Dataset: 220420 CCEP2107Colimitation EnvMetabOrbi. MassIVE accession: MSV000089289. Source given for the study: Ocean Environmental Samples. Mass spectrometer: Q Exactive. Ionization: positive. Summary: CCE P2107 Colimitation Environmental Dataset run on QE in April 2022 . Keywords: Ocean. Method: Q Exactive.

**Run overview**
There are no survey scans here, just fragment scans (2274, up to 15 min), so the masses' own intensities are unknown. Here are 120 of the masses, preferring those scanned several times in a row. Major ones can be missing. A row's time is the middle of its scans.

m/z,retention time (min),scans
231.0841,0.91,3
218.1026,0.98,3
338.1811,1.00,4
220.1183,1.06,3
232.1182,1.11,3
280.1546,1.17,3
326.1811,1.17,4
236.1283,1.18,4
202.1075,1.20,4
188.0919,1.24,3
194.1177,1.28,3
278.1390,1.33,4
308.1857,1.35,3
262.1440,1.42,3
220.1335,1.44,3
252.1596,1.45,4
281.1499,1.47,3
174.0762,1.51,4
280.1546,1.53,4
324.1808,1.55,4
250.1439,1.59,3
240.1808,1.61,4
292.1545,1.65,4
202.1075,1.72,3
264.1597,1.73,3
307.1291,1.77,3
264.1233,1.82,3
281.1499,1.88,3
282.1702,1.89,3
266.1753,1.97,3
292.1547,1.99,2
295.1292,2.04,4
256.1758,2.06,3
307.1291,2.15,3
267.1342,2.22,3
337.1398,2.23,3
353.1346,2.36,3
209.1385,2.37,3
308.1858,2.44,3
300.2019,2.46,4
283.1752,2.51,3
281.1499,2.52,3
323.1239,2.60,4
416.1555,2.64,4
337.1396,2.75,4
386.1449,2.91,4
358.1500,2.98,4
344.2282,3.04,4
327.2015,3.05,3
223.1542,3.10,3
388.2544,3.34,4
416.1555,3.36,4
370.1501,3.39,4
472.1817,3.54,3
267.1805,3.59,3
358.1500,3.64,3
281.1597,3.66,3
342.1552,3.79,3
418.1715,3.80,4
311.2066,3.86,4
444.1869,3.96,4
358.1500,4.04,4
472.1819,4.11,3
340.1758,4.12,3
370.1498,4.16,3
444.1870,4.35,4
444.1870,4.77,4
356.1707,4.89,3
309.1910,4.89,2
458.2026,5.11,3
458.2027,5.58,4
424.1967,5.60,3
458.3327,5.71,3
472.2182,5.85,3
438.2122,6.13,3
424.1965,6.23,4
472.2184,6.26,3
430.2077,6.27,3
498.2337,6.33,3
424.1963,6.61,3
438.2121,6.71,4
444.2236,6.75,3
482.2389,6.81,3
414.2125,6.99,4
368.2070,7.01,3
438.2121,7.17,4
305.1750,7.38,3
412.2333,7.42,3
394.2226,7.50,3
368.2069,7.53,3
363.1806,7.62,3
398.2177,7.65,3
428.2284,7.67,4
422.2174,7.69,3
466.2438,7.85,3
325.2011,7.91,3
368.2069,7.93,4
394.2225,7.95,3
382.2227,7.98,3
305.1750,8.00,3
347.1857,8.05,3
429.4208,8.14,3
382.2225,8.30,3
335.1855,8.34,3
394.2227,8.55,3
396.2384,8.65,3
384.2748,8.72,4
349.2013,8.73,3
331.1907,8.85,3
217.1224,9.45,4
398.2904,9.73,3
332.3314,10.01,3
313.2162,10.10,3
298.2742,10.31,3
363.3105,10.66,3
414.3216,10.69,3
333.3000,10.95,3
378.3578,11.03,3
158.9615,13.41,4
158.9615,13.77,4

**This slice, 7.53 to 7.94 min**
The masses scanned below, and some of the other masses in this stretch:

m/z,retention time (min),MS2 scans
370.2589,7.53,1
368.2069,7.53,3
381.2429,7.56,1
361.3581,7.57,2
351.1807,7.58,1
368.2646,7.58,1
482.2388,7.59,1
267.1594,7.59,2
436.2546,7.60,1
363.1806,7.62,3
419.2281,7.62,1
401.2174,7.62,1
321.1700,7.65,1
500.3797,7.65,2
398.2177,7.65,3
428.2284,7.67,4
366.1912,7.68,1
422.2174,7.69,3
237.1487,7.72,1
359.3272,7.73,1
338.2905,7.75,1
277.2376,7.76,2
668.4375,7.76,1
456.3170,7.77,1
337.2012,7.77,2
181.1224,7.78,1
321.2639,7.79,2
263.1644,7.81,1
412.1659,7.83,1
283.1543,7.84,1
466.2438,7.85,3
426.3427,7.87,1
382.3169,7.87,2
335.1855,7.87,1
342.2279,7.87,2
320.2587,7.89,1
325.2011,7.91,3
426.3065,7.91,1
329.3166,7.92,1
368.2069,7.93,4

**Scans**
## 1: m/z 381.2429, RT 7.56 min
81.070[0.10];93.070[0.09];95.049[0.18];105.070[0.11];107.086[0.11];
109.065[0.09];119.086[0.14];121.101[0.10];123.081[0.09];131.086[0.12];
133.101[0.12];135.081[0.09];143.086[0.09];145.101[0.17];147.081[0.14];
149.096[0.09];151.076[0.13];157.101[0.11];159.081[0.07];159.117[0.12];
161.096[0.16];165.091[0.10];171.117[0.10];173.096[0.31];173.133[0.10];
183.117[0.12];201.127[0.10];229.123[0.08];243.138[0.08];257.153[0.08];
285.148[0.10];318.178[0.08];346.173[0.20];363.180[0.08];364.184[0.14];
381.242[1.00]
Composition C25H33O3+; not identified further. (p = 0.96).
Peak assignments: 381.242 C25H33O3+ precursor | 285.148 C18H21O3+ loss of C7H12 | 257.153 C17H21O2+ loss of C8H12O | 243.138 C16H19O2+ loss of C9H14O | 229.123 C15H17O2+ loss of C10H16O | 201.127 C14H17O+ loss of C11H16O2 | 183.117 C14H15+ loss of C11H18O3 | 173.133 C13H17+ | 173.096 C12H13O+ | 171.117 C13H15+ | 165.091 C10H13O2+ | 161.096 C11H13O+ | 159.117 C12H15+ | 159.081 C11H11O+ | 157.101 C12H13+ | 151.076 C9H11O2+ | 149.096 C10H13O+ | 147.081 C10H11O+ | 145.101 C11H13+ | 143.086 C11H11+ | 135.081 C9H11O+ | 133.101 C10H13+ | 131.086 C10H11+ | 123.081 C8H11O+ | 121.101 C9H13+ | 119.086 C9H11+ | 109.065 C7H9O+ | 107.086 C8H11+ | 105.070 C8H9+ | 95.049 C6H7O+ | 93.070 C7H9+ | 81.070 C6H9+

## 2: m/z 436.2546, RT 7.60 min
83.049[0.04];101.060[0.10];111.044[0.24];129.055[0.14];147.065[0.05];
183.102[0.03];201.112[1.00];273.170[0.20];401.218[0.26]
Composition C20H38NO9+; not identified further. (p = 1.00). Class: Hydroxy acids and derivatives.
Peak assignments: 401.218 C20H33O8+ loss of H2O + NH3 | 273.170 C14H25O5+ loss of C6H13NO4 | 201.112 C10H17O4+ | 147.065 C6H11O4+ | 129.055 C6H9O3+ | 111.044 C6H7O2+ | 101.060 C5H9O2+

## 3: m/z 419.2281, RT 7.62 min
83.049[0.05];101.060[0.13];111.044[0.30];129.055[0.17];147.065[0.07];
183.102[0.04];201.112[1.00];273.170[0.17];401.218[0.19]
Formula C20H34O9, ion [M+H]+. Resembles (AA-BD)2 linear (O=C(O)CCCCC(=O)OCCCCOC(=O)CCCCC(=O)OCCCCO) but not peak for peak; possibly an isomer.
Peak assignments: 401.218 C20H33O8+ loss of H2O | 201.112 C10H17O4+ | 183.102 C10H15O3+ | 147.065 C6H11O4+ | 129.055 C6H9O3+ | 111.044 C6H7O2+ | 101.060 C5H9O2+ | 83.049 C5H7O+

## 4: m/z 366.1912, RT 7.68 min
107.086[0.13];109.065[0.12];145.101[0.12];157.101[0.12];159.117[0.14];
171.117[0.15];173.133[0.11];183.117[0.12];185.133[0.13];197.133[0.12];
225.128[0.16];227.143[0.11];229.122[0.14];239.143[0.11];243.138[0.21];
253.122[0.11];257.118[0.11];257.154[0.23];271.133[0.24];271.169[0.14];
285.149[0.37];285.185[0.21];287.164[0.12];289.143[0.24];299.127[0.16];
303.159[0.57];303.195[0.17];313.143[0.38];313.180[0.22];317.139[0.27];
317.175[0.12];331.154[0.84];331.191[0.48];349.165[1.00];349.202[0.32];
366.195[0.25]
Ion C19H28NO6+, likely [M+NH4]+ of C19H24O6; structure open. (p = 0.97).
Peak assignments: 366.195 C19H28NO6+ precursor | 349.165 C19H25O6+ loss of NH3 | 331.154 C19H23O5+ loss of H2O + NH3 | 317.139 C18H21O5+ | 313.143 C19H21O4+ loss of 2 H2O + NH3 | 303.159 C18H23O4+ loss of CH5NO2 | 299.127 C18H19O4+ | 289.143 C17H21O4+ loss of C2H7NO2 | 287.164 C18H23O3+ loss of CH5NO3 | 285.149 C18H21O3+ | 271.169 C18H23O2+ loss of CH5NO4 | 271.133 C17H19O3+ | 257.154 C17H21O2+ loss of C2H7NO4 | 257.118 C16H17O3+ | 253.122 C17H17O2+ | 243.138 C16H19O2+ loss of C3H9NO4 | 239.143 C17H19O+ | 229.122 C15H17O2+ loss of C4H11NO4 | 227.143 C16H19O+ loss of C3H9NO5 | 225.128 C16H17O+ | 197.133 C15H17+ loss of C4H11NO6 | 185.133 C14H17+ loss of C5H11NO6 | 183.117 C14H15+ loss of C5H13NO6 | 173.133 C13H17+ loss of C6H11NO6 | 171.117 C13H15+ loss of C6H13NO6 | 159.117 C12H15+ | 157.101 C12H13+ | 145.101 C11H13+ | 109.065 C7H9O+ | 107.086 C8H11+

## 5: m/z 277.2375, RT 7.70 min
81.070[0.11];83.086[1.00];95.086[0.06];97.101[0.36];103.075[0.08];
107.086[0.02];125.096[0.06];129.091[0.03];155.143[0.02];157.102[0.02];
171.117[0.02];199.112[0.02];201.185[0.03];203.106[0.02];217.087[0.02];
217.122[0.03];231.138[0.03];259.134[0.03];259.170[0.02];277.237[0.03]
Ion C15H33O4+, likely [M+H]+ of C15H32O4; structure open. (p = 0.85).
Peak assignments: 277.237 C15H33O4+ precursor | 125.096 C8H13O+ | 103.075 C5H11O2+ loss of C10H22O2 | 97.101 C7H13+ | 95.086 C7H11+ | 83.086 C6H11+ | 81.070 C6H9+

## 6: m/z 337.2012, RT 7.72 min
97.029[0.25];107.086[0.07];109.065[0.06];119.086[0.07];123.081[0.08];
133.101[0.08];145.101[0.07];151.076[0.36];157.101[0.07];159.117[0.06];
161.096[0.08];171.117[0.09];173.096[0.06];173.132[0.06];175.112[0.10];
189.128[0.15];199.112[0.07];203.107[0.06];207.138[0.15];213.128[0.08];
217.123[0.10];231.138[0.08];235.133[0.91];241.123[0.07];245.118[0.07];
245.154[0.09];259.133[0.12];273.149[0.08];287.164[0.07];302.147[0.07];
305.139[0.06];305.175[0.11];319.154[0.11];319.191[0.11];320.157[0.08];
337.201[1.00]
Composition C19H29O5+; not identified further. (p = 0.99).
Peak assignments: 337.201 C19H29O5+ precursor | 319.191 C19H27O4+ loss of H2O | 305.175 C18H25O4+ loss of CH4O | 287.164 C18H23O3+ | 273.149 C17H21O3+ | 259.133 C16H19O3+ | 245.154 C16H21O2+ loss of C3H8O3 | 241.123 C16H17O2+ | 235.133 C14H19O3+ loss of C5H10O2 | 231.138 C15H19O2+ loss of C4H10O3 | 217.123 C14H17O2+ loss of C5H12O3 | 207.138 C13H19O2+ loss of C6H10O3 | 203.107 C13H15O2+ loss of C6H14O3 | 189.128 C13H17O+ loss of C6H12O4 | 175.112 C12H15O+ loss of C7H14O4 | 173.132 C13H17+ loss of C6H12O5 | 173.096 C12H13O+ loss of C7H16O4 | 171.117 C13H15+ loss of C6H14O5 | 161.096 C11H13O+ loss of C8H16O4 | 159.117 C12H15+ loss of C7H14O5 | 157.101 C12H13+ loss of C7H16O5 | 151.076 C9H11O2+ loss of C10H18O3 | 145.101 C11H13+ loss of C8H16O5 | 133.101 C10H13+ | 123.081 C8H11O+ | 119.086 C9H11+ | 109.065 C7H9O+ | 107.086 C8H11+ | 97.029 C5H5O2+

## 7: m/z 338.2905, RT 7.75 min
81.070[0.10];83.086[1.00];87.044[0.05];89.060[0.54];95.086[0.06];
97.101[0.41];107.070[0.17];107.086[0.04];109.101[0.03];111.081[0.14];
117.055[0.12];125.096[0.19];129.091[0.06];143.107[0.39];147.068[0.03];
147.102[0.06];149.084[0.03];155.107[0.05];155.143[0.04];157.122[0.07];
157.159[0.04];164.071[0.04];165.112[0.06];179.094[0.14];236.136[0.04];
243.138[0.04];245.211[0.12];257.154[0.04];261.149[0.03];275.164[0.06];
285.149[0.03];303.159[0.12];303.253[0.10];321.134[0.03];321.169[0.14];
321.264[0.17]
Ion C17H40NO5+, likely [M+NH4]+ of C17H36O5; structure open. (p = 0.98).
Peak assignments: 321.264 C17H37O5+ loss of NH3 | 303.253 C17H35O4+ loss of H2O + NH3 | 245.211 C14H29O3+ | 165.112 C7H17O4+ loss of C10H23NO | 157.159 C10H21O+ | 157.122 C9H17O2+ | 155.107 C9H15O2+ | 147.102 C7H15O3+ | 143.107 C8H15O2+ | 129.091 C7H13O2+ | 125.096 C8H13O+ | 117.055 C5H9O3+ | 111.081 C7H11O+ | 107.070 C4H11O3+ | 97.101 C7H13+ | 95.086 C7H11+ | 87.044 C4H7O2+ | 83.086 C6H11+ | 81.070 C6H9+

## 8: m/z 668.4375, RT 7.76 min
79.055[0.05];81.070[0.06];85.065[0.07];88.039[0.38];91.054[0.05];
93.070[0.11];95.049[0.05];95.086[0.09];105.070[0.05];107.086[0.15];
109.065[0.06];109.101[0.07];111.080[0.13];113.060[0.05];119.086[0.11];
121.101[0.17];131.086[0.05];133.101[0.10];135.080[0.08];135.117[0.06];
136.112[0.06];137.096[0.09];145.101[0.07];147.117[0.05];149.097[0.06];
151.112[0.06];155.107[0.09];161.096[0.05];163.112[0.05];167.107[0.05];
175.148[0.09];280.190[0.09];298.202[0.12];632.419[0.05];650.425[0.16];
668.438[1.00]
Composition C36H62NO10+; not identified further. (p = 0.99).
Peak assignments: 668.438 C36H62NO10+ precursor | 650.425 C36H60NO9+ loss of H2O | 298.202 C16H28NO4+ | 280.190 C16H26NO3+ | 175.148 C13H19+ | 167.107 C10H15O2+ | 163.112 C11H15O+ | 161.096 C11H13O+ | 155.107 C9H15O2+ | 151.112 C10H15O+ | 149.097 C10H13O+ | 147.117 C11H15+ | 145.101 C11H13+ | 137.096 C9H13O+ | 136.112 C9H14N+ | 135.117 C10H15+ | 135.080 C9H11O+ | 133.101 C10H13+ | 131.086 C10H11+ | 121.101 C9H13+ | 119.086 C9H11+ | 113.060 C6H9O2+ | 111.080 C7H11O+ | 109.101 C8H13+ | 109.065 C7H9O+ | 107.086 C8H11+ | 105.070 C8H9+ | 95.086 C7H11+ | 95.049 C6H7O+ | 93.070 C7H9+ | 91.054 C7H7+ | 88.039 C3H6NO2+ | 85.065 C5H9O+ | 81.070 C6H9+ | 79.055 C6H7+

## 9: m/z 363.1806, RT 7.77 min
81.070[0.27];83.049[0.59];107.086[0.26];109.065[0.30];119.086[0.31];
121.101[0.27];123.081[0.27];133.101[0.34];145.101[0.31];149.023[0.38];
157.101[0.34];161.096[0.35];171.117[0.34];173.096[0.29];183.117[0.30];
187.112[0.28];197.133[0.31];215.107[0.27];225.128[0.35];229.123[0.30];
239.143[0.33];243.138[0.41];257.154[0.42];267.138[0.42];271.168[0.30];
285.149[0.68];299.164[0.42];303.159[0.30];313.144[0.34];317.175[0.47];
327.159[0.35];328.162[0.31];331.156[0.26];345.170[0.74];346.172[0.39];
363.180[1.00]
Composition C20H27O6+; not identified further. (p = 1.00).
Peak assignments: 363.180 C20H27O6+ precursor | 345.170 C20H25O5+ loss of H2O | 327.159 C20H23O4+ loss of 2 H2O | 317.175 C19H25O4+ loss of CH2O2 | 313.144 C19H21O4+ | 303.159 C18H23O4+ loss of C2H4O2 | 299.164 C19H23O3+ loss of CH2O2 + H2O | 285.149 C18H21O3+ loss of C2H6O3 | 267.138 C18H19O2+ | 257.154 C17H21O2+ loss of C3H6O4 | 243.138 C16H19O2+ loss of C4H8O4 | 239.143 C17H19O+ loss of C3H8O5 | 229.123 C15H17O2+ loss of C5H10O4 | 225.128 C16H17O+ loss of C4H10O5 | 215.107 C14H15O2+ loss of C6H12O4 | 197.133 C15H17+ loss of C5H10O6 | 187.112 C13H15O+ loss of C7H12O5 | 183.117 C14H15+ loss of C6H12O6 | 173.096 C12H13O+ loss of C8H14O5 | 171.117 C13H15+ loss of C7H12O6 | 161.096 C11H13O+ | 157.101 C12H13+ | 149.023 C8H5O3+ | 145.101 C11H13+ | 133.101 C10H13+ | 123.081 C8H11O+ | 121.101 C9H13+ | 119.086 C9H11+ | 109.065 C7H9O+ | 107.086 C8H11+ | 83.049 C5H7O+ | 81.070 C6H9+

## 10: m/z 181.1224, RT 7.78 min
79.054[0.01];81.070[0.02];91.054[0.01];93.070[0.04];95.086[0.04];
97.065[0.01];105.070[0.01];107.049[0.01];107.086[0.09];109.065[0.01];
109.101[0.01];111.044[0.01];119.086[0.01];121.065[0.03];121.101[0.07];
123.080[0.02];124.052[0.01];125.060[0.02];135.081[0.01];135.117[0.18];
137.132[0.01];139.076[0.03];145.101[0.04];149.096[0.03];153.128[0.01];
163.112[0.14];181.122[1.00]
C11H16O2, seen as [M+H]+. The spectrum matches Dihydroactinidiolide, CC1(C)CCCC2(C)OC(=O)C=C12 (MSI level 2).
Peak assignments: 181.122 C11H17O2+ precursor | 163.112 C11H15O+ loss of H2O | 153.128 C10H17O+ loss of CO | 145.101 C11H13+ loss of 2 H2O | 139.076 C8H11O2+ loss of C3H6 | 137.132 C10H17+ loss of CO2 | 135.117 C10H15+ loss of CH2O2 | 125.060 C7H9O2+ loss of C4H8 | 123.080 C8H11O+ loss of C3H6O | 121.101 C9H13+ loss of C2H4O2 | 121.065 C8H9O+ loss of C3H8O | 119.086 C9H11+ loss of C2H6O2 | 111.044 C6H7O2+ loss of C5H10 | 109.101 C8H13+ loss of C3H4O2 | 107.086 C8H11+ loss of C3H6O2 | 107.049 C7H7O+ loss of C4H10O | 105.070 C8H9+ loss of C3H8O2 | 97.065 C6H9O+ loss of C5H8O | 95.086 C7H11+ loss of C4H6O2 | 93.070 C7H9+ loss of C4H8O2 | 91.054 C7H7+ loss of C4H10O2 | 81.070 C6H9+ loss of C5H8O2 | 79.054 C6H7+ loss of C5H10O2

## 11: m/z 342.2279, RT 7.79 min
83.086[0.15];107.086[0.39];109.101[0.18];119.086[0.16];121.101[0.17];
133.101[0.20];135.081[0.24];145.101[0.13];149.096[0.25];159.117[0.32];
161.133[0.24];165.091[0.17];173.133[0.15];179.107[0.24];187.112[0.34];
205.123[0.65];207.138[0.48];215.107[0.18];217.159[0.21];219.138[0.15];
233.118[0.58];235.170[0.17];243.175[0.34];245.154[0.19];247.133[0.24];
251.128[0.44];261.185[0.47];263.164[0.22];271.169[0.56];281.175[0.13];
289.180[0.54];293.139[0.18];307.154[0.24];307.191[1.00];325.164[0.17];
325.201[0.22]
Ion C18H32NO5+, likely [M+NH4]+ of C18H28O5; structure open. (p = 0.99).
Peak assignments: 325.201 C18H29O5+ loss of NH3 | 307.191 C18H27O4+ loss of H2O + NH3 | 289.180 C18H25O3+ loss of 2 H2O + NH3 | 281.175 C16H25O4+ loss of C2H7NO | 271.169 C18H23O2+ | 263.164 C16H23O3+ | 261.185 C17H25O2+ | 247.133 C15H19O3+ | 245.154 C16H21O2+ | 243.175 C17H23O+ | 235.170 C15H23O2+ loss of C3H9NO3 | 217.159 C15H21O+ | 207.138 C13H19O2+ loss of C5H13NO3 | 187.112 C13H15O+ | 179.107 C11H15O2+ loss of C7H17NO3 | 173.133 C13H17+ | 165.091 C10H13O2+ loss of C8H19NO3 | 161.133 C12H17+ loss of C6H15NO5 | 159.117 C12H15+ | 149.096 C10H13O+ loss of C8H19NO4 | 145.101 C11H13+ | 135.081 C9H11O+ | 133.101 C10H13+ | 121.101 C9H13+ | 119.086 C9H11+ | 109.101 C8H13+ | 107.086 C8H11+ | 83.086 C6H11+

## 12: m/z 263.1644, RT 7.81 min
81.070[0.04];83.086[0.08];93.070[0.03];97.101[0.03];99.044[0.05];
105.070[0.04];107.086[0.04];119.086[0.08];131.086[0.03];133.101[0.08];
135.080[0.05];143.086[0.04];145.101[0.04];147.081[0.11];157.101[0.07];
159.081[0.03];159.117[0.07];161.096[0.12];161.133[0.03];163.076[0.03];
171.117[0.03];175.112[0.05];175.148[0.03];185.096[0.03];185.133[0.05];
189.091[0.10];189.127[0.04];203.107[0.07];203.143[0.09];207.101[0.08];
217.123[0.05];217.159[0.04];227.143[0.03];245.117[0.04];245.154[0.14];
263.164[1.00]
Composition C16H23O3+; not identified further. (p = 1.00).
Peak assignments: 263.164 C16H23O3+ precursor | 245.154 C16H21O2+ loss of H2O | 227.143 C16H19O+ loss of 2 H2O | 217.159 C15H21O+ loss of CH2O2 | 217.123 C14H17O2+ loss of C2H6O | 207.101 C12H15O3+ loss of C4H8 | 203.143 C14H19O+ loss of C2H4O2 | 203.107 C13H15O2+ loss of C3H8O | 189.127 C13H17O+ loss of C3H6O2 | 189.091 C12H13O2+ loss of C4H10O | 185.133 C14H17+ loss of C2H6O3 | 185.096 C13H13O+ | 175.148 C13H19+ loss of C3H4O3 | 175.112 C12H15O+ loss of C4H8O2 | 171.117 C13H15+ loss of C3H8O3 | 163.076 C10H11O2+ loss of C6H12O | 161.133 C12H17+ loss of C4H6O3 | 161.096 C11H13O+ loss of C5H10O2 | 159.117 C12H15+ loss of C4H8O3 | 159.081 C11H11O+ loss of C5H12O2 | 157.101 C12H13+ loss of C4H10O3 | 147.081 C10H11O+ loss of C6H12O2 | 145.101 C11H13+ loss of C5H10O3 | 143.086 C11H11+ loss of C5H12O3 | 135.080 C9H11O+ loss of C7H12O2 | 133.101 C10H13+ loss of C6H10O3 | 131.086 C10H11+ loss of C6H12O3 | 119.086 C9H11+ loss of C7H12O3 | 107.086 C8H11+ loss of C8H12O3 | 105.070 C8H9+ loss of C8H14O3 | 99.044 C5H7O2+ loss of C11H16O | 97.101 C7H13+ loss of C9H10O3 | 93.070 C7H9+ loss of C9H14O3 | 83.086 C6H11+ loss of C10H12O3 | 81.070 C6H9+ loss of C10H14O3

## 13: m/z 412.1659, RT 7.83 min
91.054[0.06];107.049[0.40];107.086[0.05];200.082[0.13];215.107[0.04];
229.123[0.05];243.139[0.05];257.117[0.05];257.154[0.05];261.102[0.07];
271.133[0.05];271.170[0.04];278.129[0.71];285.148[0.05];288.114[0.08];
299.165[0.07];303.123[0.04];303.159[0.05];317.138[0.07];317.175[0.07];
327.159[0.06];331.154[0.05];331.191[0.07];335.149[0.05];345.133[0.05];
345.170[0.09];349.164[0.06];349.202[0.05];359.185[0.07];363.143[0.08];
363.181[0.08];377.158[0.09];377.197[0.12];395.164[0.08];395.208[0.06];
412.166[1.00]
[M+H]+ of C25H21N3O3: Coelenteramide, O=C(Cc1ccc(O)cc1)Nc1ncc(-c2ccc(O)cc2)nc1Cc1ccccc1. (p = 0.96).
Chance of each structure for C25H21N3O3 [M+H]+: Coelenteramide, O=C(Cc1ccc(O)cc1)Nc1ncc(-c2ccc(O)cc2)nc1Cc1ccccc1 (0.96) | other (0.04)
Peak assignments: 412.166 C25H22N3O3+ precursor | 395.164 C25H21N3O2+• | 288.114 C18H14N3O+ loss of C7H8O2 | 278.129 C17H16N3O+ (*Nc1ncc(-c2ccc(O)cc2)nc1Cc1ccccc1) | 261.102 C17H13N2O+ (*c1ncc(-c2ccc(O)cc2)nc1Cc1ccccc1) | 257.117 C16H17O3+ loss of C9H5N3 | 229.123 C15H17O2+ loss of C10H5N3O | 215.107 C14H15O2+ loss of C11H7N3O | 200.082 C11H10N3O+ | 107.086 C8H11+ | 107.049 C7H7O+ hydroxybenzyl | 91.054 C7H7+ benzyl/tropylium

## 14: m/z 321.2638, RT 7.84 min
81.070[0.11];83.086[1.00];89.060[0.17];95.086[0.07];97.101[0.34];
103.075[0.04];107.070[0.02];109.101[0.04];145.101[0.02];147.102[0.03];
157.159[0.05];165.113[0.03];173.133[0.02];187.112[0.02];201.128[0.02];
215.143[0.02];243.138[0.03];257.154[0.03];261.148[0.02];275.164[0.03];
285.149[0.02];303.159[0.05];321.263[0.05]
Elutes with scan 7, and together they fit one molecule, C17H36O5, as [M+NH4]+ there and [M+H]+ here. That would make the ion C17H37O5+.
Peak assignments: 321.263 C17H37O5+ precursor | 157.159 C10H21O+ loss of C7H16O4 | 103.075 C5H11O2+ | 97.101 C7H13+ | 95.086 C7H11+ | 83.086 C6H11+ | 81.070 C6H9+

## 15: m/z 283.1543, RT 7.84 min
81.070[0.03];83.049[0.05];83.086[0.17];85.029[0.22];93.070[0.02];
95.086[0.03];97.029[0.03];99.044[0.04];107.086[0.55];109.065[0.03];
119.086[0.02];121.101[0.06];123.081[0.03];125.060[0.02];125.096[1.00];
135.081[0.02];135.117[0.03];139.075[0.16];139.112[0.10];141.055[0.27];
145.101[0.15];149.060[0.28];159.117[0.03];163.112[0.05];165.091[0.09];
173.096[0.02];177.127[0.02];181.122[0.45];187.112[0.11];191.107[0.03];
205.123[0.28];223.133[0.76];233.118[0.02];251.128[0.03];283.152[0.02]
Composition C15H23O5+; not identified further. (p = 1.00).
Peak assignments: 283.152 C15H23O5+ precursor | 223.133 C13H19O3+ loss of C2H4O2 | 205.123 C13H17O2+ loss of C2H6O3 | 187.112 C13H15O+ | 181.122 C11H17O2+ loss of C4H6O3 | 165.091 C10H13O2+ loss of C5H10O3 | 163.112 C11H15O+ loss of C4H8O4 | 149.060 C9H9O2+ loss of C6H14O3 | 145.101 C11H13+ loss of C4H10O5 | 141.055 C7H9O3+ loss of C8H14O2 | 139.112 C9H15O+ loss of C6H8O4 | 139.075 C8H11O2+ loss of C7H12O3 | 125.096 C8H13O+ loss of C7H10O4 | 121.101 C9H13+ loss of C6H10O5 | 107.086 C8H11+ loss of C7H12O5 | 99.044 C5H7O2+ loss of C10H16O3 | 85.029 C4H5O2+ loss of C11H18O3 | 83.086 C6H11+ | 83.049 C5H7O+

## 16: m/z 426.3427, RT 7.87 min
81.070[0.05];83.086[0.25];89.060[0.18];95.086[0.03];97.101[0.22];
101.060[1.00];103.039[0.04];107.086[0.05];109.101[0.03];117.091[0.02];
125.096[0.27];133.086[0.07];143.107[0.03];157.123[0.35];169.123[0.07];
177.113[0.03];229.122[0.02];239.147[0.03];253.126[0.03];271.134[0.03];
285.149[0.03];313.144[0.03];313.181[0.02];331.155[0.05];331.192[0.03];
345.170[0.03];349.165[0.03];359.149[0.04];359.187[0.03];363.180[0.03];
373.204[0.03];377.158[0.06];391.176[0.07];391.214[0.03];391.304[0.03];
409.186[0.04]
Tentative composition C21H48NO7+. The call may need more than this one scan. (p = 0.74).
Chance of each structure for C21H44O7 [M+NH4]+: CCCCCCCCCOCCOCCOCCOCCOCCOCCO (0.14) | other (0.86)
Peak assignments: 169.123 C10H17O2+ | 157.123 C9H17O2+ | 133.086 C6H13O3+ | 125.096 C8H13O+ | 107.086 C8H11+ | 103.039 C4H7O3+ | 101.060 C5H9O2+ | 97.101 C7H13+ | 89.060 C4H9O2+ | 83.086 C6H11+ | 81.070 C6H9+

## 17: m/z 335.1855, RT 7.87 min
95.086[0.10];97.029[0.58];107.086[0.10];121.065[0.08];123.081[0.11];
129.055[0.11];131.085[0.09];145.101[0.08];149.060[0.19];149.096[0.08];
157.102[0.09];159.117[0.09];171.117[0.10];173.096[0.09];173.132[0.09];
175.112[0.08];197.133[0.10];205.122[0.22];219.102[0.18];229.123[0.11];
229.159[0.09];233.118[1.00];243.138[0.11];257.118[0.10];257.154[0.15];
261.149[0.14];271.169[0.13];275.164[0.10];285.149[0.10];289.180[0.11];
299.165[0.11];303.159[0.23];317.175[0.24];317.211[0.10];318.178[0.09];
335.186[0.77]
Composition C19H27O5+; not identified further. (p = 1.00).
Peak assignments: 335.186 C19H27O5+ precursor | 317.175 C19H25O4+ loss of H2O | 303.159 C18H23O4+ loss of CH4O | 299.165 C19H23O3+ loss of 2 H2O | 289.180 C18H25O3+ loss of CH2O2 | 285.149 C18H21O3+ | 275.164 C17H23O3+ loss of C2H4O2 | 271.169 C18H23O2+ loss of CH2O2 + H2O | 261.149 C16H21O3+ loss of C3H6O2 | 257.154 C17H21O2+ loss of C2H6O3 | 243.138 C16H19O2+ loss of C3H8O3 | 233.118 C14H17O3+ loss of C5H10O2 | 229.159 C16H21O+ loss of C3H6O4 | 229.123 C15H17O2+ loss of C4H10O3 | 219.102 C13H15O3+ loss of C6H12O2 | 205.122 C13H17O2+ loss of C6H10O3 | 197.133 C15H17+ loss of C4H10O5 | 175.112 C12H15O+ loss of C7H12O4 | 173.132 C13H17+ loss of C6H10O5 | 173.096 C12H13O+ loss of C7H14O4 | 171.117 C13H15+ loss of C6H12O5 | 159.117 C12H15+ loss of C7H12O5 | 157.102 C12H13+ loss of C7H14O5 | 149.096 C10H13O+ loss of C9H14O4 | 149.060 C9H9O2+ loss of C10H18O3 | 145.101 C11H13+ loss of C8H14O5 | 131.085 C10H11+ | 129.055 C6H9O3+ | 123.081 C8H11O+ | 121.065 C8H9O+ | 107.086 C8H11+ | 97.029 C5H5O2+ | 95.086 C7H11+

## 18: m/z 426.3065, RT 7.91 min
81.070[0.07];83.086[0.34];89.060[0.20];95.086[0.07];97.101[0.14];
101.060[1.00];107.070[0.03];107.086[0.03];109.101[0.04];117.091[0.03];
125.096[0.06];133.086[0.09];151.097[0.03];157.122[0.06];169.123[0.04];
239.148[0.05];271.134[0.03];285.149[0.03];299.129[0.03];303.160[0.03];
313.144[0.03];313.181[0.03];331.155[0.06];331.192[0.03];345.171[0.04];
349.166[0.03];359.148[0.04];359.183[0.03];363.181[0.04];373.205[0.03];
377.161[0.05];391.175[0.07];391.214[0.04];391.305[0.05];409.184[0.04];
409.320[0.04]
Ion C20H44NO8+, likely [M+NH4]+ of C20H40O8; structure open. (p = 0.91).
Peak assignments: 169.123 C10H17O2+ | 157.122 C9H17O2+ | 133.086 C6H13O3+ | 125.096 C8H13O+ | 109.101 C8H13+ | 101.060 C5H9O2+ | 97.101 C7H13+ | 95.086 C7H11+ | 89.060 C4H9O2+ | 83.086 C6H11+ | 81.070 C6H9+

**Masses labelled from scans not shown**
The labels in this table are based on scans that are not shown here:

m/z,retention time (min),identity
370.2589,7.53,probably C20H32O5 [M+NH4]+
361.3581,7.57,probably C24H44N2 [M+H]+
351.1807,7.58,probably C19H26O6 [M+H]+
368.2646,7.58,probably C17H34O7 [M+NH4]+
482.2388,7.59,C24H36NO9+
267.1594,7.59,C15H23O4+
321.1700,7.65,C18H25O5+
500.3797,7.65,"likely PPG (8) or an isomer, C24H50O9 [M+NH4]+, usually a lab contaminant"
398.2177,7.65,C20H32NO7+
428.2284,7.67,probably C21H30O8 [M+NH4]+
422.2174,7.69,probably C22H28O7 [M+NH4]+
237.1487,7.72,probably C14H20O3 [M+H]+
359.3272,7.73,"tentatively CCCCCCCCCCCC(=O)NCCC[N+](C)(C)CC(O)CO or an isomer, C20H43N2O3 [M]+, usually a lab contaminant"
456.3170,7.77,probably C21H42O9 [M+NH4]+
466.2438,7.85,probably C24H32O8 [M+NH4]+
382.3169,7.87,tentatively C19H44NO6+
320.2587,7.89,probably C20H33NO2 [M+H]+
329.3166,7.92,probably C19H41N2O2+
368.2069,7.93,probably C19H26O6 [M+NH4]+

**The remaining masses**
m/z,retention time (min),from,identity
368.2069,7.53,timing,probably [M+NH4]+ of the molecule that gives 351.1807 (C19H26O6)
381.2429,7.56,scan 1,C25H33O3+
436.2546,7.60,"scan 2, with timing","probably [M+NH4]+ of the molecule that gives 419.2281 (tentatively (AA-BD)2 linear or an isomer), usually a lab contaminant"
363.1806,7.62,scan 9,C20H27O6+
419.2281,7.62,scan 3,"tentatively (AA-BD)2 linear or an isomer, C20H34O9 [M+H]+, usually a lab contaminant"
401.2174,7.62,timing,"probably [M+H-H2O]+ of the molecule that gives 419.2281 (tentatively (AA-BD)2 linear or an isomer), usually a lab contaminant"
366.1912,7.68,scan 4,probably C19H24O6 [M+NH4]+
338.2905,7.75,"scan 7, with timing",probably [M+NH4]+ of the molecule that gives 321.2639 (C17H36O5)
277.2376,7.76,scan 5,probably C15H32O4 [M+H]+
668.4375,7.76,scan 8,C36H62NO10+
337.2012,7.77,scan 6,C19H29O5+
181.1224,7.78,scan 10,"putatively Dihydroactinidiolide, C11H16O2 [M+H]+"
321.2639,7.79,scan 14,probably C17H36O5 [M+H]+
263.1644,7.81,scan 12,C16H23O3+
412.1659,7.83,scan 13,"Coelenteramide, C25H21N3O3 [M+H]+"
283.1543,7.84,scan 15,C15H23O5+
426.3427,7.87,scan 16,tentatively C21H48NO7+
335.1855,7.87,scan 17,C19H27O5+
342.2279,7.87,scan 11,probably C18H28O5 [M+NH4]+
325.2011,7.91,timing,probably [M+H]+ of the molecule that gives 342.2279 (C18H28O5)
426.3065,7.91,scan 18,probably C20H40O8 [M+NH4]+

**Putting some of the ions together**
- At 7.58 min, 2 masses probably come from one molecule, C19H26O6: 351.1807 [M+H]+ and 368.2069 [M+NH4]+.
- At 7.62 min, 3 masses probably come from one molecule, tentatively (AA-BD)2 linear or an isomer (C20H34O9), usually a lab contaminant: 419.2281 [M+H]+, 436.2546 [M+NH4]+ and 401.2174 [M+H-H2O]+.
- At 7.79 min, 2 masses probably come from one molecule, C17H36O5: 321.2639 [M+H]+ and 338.2905 [M+NH4]+.
- At 7.87 min, 2 masses probably come from one molecule, C18H28O5: 342.2279 [M+NH4]+ and 325.2011 [M+H]+.